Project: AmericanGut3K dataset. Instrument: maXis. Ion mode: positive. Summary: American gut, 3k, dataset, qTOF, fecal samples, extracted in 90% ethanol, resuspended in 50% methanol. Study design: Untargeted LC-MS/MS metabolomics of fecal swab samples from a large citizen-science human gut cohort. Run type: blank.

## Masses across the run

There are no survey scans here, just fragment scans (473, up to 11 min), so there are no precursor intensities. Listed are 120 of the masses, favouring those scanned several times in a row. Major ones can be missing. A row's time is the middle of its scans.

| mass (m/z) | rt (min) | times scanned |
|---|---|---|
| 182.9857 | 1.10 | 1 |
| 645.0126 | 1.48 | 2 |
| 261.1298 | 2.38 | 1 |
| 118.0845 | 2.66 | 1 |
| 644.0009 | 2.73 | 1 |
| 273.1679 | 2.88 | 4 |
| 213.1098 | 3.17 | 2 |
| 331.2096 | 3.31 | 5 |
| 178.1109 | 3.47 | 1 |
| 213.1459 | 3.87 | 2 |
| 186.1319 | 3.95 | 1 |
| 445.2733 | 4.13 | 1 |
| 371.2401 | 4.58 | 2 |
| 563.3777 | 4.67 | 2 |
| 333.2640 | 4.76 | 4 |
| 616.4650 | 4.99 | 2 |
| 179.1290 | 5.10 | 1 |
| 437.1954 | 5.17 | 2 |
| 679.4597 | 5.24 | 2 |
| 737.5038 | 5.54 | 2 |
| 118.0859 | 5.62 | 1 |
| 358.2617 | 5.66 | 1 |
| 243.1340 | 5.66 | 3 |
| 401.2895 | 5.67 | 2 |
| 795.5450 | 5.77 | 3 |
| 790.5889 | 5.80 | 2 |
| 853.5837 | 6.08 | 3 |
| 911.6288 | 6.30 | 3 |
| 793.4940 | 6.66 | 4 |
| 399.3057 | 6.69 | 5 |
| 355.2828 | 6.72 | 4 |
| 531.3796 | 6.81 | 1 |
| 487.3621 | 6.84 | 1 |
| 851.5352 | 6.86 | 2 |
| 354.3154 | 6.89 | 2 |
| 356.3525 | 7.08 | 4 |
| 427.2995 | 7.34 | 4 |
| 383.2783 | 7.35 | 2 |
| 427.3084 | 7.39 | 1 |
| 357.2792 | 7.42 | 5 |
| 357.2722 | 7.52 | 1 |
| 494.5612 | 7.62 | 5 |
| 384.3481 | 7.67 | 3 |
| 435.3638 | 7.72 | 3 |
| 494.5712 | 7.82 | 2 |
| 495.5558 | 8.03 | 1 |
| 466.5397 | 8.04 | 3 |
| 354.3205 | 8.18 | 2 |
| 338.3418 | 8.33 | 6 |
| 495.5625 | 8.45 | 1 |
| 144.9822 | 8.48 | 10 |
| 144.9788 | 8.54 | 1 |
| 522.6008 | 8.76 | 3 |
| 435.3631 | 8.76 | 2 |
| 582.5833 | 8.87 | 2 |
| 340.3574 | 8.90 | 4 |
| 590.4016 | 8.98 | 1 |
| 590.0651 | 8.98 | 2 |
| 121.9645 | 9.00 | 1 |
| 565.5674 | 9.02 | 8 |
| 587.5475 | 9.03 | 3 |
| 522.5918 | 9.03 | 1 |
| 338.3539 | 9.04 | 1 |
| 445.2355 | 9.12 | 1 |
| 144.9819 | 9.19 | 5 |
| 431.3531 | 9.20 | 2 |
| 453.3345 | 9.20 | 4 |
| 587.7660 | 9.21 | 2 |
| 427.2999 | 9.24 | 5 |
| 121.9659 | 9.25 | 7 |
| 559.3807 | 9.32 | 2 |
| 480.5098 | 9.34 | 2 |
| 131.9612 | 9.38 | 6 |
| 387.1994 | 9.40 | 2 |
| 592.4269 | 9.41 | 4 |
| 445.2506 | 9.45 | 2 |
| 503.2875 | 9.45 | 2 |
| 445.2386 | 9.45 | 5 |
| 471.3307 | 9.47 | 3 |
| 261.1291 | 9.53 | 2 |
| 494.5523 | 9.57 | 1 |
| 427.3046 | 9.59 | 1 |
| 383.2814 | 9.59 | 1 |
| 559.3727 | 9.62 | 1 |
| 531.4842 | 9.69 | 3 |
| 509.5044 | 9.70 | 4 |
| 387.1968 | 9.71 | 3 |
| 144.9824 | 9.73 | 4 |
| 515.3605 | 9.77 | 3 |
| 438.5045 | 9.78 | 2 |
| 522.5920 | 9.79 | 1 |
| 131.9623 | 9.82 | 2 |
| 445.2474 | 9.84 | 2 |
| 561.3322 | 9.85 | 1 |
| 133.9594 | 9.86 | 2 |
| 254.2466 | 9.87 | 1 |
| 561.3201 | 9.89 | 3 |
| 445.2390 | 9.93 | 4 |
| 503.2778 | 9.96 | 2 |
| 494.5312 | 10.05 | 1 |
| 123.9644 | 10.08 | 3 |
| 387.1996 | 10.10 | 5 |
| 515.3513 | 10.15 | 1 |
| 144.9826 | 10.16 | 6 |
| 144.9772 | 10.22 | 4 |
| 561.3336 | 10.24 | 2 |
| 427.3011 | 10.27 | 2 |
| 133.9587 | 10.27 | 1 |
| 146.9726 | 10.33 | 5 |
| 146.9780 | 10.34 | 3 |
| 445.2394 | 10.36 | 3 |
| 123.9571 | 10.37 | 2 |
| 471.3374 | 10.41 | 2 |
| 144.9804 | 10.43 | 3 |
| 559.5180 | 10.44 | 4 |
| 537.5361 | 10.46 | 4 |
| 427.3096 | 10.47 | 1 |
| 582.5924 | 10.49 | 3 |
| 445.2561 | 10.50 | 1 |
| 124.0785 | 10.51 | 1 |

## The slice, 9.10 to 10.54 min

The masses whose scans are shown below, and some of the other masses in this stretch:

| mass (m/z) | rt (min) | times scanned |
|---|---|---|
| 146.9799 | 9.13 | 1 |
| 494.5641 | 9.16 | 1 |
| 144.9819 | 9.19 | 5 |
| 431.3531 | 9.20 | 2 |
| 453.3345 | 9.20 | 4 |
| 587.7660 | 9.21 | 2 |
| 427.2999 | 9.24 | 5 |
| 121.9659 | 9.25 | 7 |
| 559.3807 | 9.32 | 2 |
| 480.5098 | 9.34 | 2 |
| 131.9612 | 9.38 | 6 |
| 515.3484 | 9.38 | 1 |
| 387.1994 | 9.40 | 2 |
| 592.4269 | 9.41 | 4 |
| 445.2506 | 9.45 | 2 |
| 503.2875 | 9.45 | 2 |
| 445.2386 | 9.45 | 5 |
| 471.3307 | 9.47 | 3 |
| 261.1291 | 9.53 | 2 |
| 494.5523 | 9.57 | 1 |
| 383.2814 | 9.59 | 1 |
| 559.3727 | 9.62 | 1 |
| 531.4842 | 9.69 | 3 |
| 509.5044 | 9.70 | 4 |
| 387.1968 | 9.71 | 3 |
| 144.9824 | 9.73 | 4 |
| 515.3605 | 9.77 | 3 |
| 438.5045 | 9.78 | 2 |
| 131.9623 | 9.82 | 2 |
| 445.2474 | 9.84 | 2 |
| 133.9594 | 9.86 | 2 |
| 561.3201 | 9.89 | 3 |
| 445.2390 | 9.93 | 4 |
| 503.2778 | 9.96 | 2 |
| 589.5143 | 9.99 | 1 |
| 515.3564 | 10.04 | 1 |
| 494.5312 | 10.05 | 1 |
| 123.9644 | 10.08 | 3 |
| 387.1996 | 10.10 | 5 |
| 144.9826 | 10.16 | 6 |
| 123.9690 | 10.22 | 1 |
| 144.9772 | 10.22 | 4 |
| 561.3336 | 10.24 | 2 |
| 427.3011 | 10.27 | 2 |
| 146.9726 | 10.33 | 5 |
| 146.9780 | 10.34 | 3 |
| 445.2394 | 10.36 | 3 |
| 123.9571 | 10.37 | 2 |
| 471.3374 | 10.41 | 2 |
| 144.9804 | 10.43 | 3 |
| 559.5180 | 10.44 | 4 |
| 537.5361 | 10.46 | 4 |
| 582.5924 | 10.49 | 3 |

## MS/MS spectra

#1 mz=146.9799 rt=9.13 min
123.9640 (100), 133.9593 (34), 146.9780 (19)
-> Reads as inorganic or metal-containing ion. (p = 0.80)

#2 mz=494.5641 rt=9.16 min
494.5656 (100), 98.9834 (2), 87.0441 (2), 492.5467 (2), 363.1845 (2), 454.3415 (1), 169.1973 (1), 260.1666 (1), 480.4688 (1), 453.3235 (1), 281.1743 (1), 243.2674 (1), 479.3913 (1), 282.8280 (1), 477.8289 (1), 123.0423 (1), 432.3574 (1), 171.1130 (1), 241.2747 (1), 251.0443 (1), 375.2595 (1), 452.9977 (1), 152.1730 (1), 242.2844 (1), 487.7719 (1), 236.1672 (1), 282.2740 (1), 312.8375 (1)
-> Tentative composition C34H72N+. This scan alone may not settle the call.

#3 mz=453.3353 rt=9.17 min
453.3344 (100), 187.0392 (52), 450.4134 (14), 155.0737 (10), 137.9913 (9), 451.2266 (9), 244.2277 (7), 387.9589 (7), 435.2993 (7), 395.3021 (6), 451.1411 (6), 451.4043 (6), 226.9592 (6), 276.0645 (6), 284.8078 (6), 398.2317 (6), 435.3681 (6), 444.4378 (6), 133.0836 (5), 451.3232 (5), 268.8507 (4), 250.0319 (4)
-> Tentative composition C30H45O3+. This scan alone may not settle the call.

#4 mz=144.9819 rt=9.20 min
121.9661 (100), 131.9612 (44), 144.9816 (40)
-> Reads as inorganic or metal-containing ion. (p = 0.80)

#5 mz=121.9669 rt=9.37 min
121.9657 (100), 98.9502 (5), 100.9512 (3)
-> Reads as inorganic or metal-containing ion. (p = 0.80)

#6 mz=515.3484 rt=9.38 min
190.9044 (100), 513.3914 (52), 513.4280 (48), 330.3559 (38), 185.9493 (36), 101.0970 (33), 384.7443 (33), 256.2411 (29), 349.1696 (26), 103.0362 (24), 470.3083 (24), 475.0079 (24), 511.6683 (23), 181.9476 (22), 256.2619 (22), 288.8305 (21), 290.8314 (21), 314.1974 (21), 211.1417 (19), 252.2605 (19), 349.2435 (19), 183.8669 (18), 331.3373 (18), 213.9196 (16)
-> Tentative composition C28H52O6P+. This scan alone may not settle the call.

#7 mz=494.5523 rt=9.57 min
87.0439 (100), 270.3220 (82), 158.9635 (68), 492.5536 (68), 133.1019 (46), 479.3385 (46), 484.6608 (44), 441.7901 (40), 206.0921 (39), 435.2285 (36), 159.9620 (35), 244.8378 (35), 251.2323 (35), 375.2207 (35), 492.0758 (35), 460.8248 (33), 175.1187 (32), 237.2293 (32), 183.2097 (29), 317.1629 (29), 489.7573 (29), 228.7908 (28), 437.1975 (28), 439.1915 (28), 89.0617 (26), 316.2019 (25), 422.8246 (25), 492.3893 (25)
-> By mass alone: 133.1019 C10H13+, 87.0439 C4H7O2+.

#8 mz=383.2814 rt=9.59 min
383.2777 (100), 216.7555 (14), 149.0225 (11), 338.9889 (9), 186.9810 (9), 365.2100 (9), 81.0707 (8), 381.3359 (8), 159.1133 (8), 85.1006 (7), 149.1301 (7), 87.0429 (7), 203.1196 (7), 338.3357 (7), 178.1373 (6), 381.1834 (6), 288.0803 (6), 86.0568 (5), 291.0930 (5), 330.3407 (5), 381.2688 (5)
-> Tentative composition C22H39O5+. This scan alone may not settle the call.

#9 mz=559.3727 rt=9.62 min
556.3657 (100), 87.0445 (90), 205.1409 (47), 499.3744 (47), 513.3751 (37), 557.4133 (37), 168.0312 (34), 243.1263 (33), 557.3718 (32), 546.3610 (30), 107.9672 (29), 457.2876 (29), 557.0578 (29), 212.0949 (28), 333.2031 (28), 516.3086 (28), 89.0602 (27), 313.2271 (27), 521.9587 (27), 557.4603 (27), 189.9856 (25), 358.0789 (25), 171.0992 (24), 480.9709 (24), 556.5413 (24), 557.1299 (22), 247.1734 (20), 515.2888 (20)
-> By mass alone: 89.0602 C4H9O2+, 87.0445 C4H7O2+. Often a marker: 89.0602 (polyethylene glycol unit); isomers are possible.

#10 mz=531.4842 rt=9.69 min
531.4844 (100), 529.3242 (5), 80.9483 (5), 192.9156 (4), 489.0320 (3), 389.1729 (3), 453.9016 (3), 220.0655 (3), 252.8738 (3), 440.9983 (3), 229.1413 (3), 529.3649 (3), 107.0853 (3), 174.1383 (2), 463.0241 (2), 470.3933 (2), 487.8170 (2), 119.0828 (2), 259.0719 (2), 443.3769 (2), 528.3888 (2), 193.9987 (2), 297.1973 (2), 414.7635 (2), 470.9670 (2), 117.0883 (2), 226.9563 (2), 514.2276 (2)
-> Composition C32H64N2NaO2+; not identified further. Another ion of the same compound would help confirm this.

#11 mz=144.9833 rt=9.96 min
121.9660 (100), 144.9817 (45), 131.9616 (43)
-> Reads as inorganic or metal-containing ion. (p = 0.80)

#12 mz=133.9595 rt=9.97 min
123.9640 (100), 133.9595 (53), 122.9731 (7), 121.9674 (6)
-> Reads as inorganic or metal-containing ion. This scan alone may not settle the call. (p = 0.67)

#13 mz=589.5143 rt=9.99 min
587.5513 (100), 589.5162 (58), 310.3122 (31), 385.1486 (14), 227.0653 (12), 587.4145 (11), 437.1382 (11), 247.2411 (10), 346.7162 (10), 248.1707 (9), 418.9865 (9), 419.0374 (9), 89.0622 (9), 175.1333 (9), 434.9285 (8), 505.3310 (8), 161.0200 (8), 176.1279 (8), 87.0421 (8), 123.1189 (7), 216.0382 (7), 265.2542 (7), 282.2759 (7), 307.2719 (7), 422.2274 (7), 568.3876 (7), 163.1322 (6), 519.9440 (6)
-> Tentative composition C36H70NaO4+. Another ion of the same compound would help confirm this.

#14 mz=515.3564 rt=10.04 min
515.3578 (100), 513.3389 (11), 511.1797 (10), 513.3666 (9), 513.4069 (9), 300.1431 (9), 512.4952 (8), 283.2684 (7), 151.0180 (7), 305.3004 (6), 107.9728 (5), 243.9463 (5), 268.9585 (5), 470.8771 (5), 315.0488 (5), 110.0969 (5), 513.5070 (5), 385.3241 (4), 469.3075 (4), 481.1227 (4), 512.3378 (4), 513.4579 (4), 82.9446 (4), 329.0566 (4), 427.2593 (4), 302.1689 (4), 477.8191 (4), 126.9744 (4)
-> Tentative composition C28H51O8+. This scan alone may not settle the call.

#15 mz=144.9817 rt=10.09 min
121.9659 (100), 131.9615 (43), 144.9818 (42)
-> Reads as inorganic or metal-containing ion. (p = 0.80)

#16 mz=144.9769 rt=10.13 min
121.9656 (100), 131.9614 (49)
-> Reads as inorganic or metal-containing ion. (p = 0.80)

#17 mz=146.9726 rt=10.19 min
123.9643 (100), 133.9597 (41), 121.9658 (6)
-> Reads as inorganic or metal-containing ion. (p = 0.80)

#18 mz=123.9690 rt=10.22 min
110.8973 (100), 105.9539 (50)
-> Reads as inorganic or metal-containing ion. This scan alone may not settle the call. (p = 0.66)

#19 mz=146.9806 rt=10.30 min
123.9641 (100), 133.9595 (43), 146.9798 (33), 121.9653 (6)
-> Reads as inorganic or metal-containing ion. (p = 0.80)

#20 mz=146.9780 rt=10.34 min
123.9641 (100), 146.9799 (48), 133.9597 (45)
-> Reads as inorganic or metal-containing ion. (p = 0.80)

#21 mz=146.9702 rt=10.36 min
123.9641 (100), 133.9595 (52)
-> Reads as inorganic or metal-containing ion. (p = 0.80)

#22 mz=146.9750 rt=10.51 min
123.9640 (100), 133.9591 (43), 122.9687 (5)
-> Reads as inorganic or metal-containing ion. (p = 0.80)

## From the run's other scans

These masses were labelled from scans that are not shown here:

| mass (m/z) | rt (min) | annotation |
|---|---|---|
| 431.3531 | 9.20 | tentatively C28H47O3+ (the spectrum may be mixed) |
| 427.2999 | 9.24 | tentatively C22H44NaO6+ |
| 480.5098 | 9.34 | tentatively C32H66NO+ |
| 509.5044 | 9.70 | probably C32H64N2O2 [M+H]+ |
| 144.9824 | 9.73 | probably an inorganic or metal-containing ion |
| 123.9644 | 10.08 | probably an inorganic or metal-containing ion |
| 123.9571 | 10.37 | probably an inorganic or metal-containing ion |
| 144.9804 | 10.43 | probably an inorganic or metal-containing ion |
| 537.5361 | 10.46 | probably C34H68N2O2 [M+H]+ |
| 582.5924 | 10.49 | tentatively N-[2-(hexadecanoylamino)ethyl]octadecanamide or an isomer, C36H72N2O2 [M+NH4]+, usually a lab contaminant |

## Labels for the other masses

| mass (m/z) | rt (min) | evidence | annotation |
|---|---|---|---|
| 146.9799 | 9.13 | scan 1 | probably an inorganic or metal-containing ion |
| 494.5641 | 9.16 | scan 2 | tentatively C34H72N+ |
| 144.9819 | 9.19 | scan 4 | probably an inorganic or metal-containing ion |
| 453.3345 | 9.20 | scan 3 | tentatively C30H45O3+ |
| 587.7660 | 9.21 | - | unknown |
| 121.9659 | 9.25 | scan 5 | probably an inorganic or metal-containing ion |
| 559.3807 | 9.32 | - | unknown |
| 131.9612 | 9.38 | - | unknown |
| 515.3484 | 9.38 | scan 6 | tentatively C28H52O6P+ |
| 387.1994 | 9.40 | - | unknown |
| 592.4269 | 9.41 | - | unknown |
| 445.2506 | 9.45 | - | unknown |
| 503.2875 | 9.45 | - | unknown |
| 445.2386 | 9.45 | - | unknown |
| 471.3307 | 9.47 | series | probably an ethoxylated polymer, in a series 44.026 Da apart in neutral mass |
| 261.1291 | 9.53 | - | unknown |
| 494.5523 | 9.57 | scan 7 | unknown |
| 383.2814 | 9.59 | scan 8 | tentatively C22H39O5+, in a PEG-type series, so probably a contaminant |
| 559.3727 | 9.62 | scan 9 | unknown |
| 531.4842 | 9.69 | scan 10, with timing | probably [M+Na]+ of the molecule that gives 509.5044 (C32H64N2O2) |
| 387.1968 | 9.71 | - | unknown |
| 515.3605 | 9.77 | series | probably an ethoxylated polymer, in a series 44.026 Da apart in neutral mass |
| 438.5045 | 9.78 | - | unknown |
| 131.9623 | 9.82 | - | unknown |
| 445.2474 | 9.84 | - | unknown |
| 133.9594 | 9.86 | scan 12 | probably an inorganic or metal-containing ion |
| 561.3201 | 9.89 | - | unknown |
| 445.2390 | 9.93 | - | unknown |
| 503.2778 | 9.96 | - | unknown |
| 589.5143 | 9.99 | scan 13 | tentatively C36H70NaO4+ |
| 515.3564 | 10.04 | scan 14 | tentatively C28H51O8+, in a PEG-type series, so probably a contaminant |
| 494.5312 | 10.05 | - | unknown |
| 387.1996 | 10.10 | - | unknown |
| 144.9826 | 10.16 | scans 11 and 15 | probably an inorganic or metal-containing ion |
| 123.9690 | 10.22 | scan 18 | probably an inorganic or metal-containing ion |
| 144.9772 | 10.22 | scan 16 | probably an inorganic or metal-containing ion |
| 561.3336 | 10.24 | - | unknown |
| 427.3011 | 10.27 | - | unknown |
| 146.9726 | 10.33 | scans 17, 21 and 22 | probably an inorganic or metal-containing ion |
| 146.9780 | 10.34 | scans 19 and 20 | probably an inorganic or metal-containing ion |
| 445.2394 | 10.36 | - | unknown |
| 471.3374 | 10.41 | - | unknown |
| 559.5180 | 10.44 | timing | probably [M+Na]+ of the molecule that gives 537.5361 (C34H68N2O2) |

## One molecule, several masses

- At 9.70 min, 2 masses probably come from one molecule, C32H64N2O2: 509.5044 [M+H]+ and 531.4842 [M+Na]+.
- At 10.46 min, 2 masses probably come from one molecule, C34H68N2O2: 537.5361 [M+H]+ and 559.5180 [M+Na]+.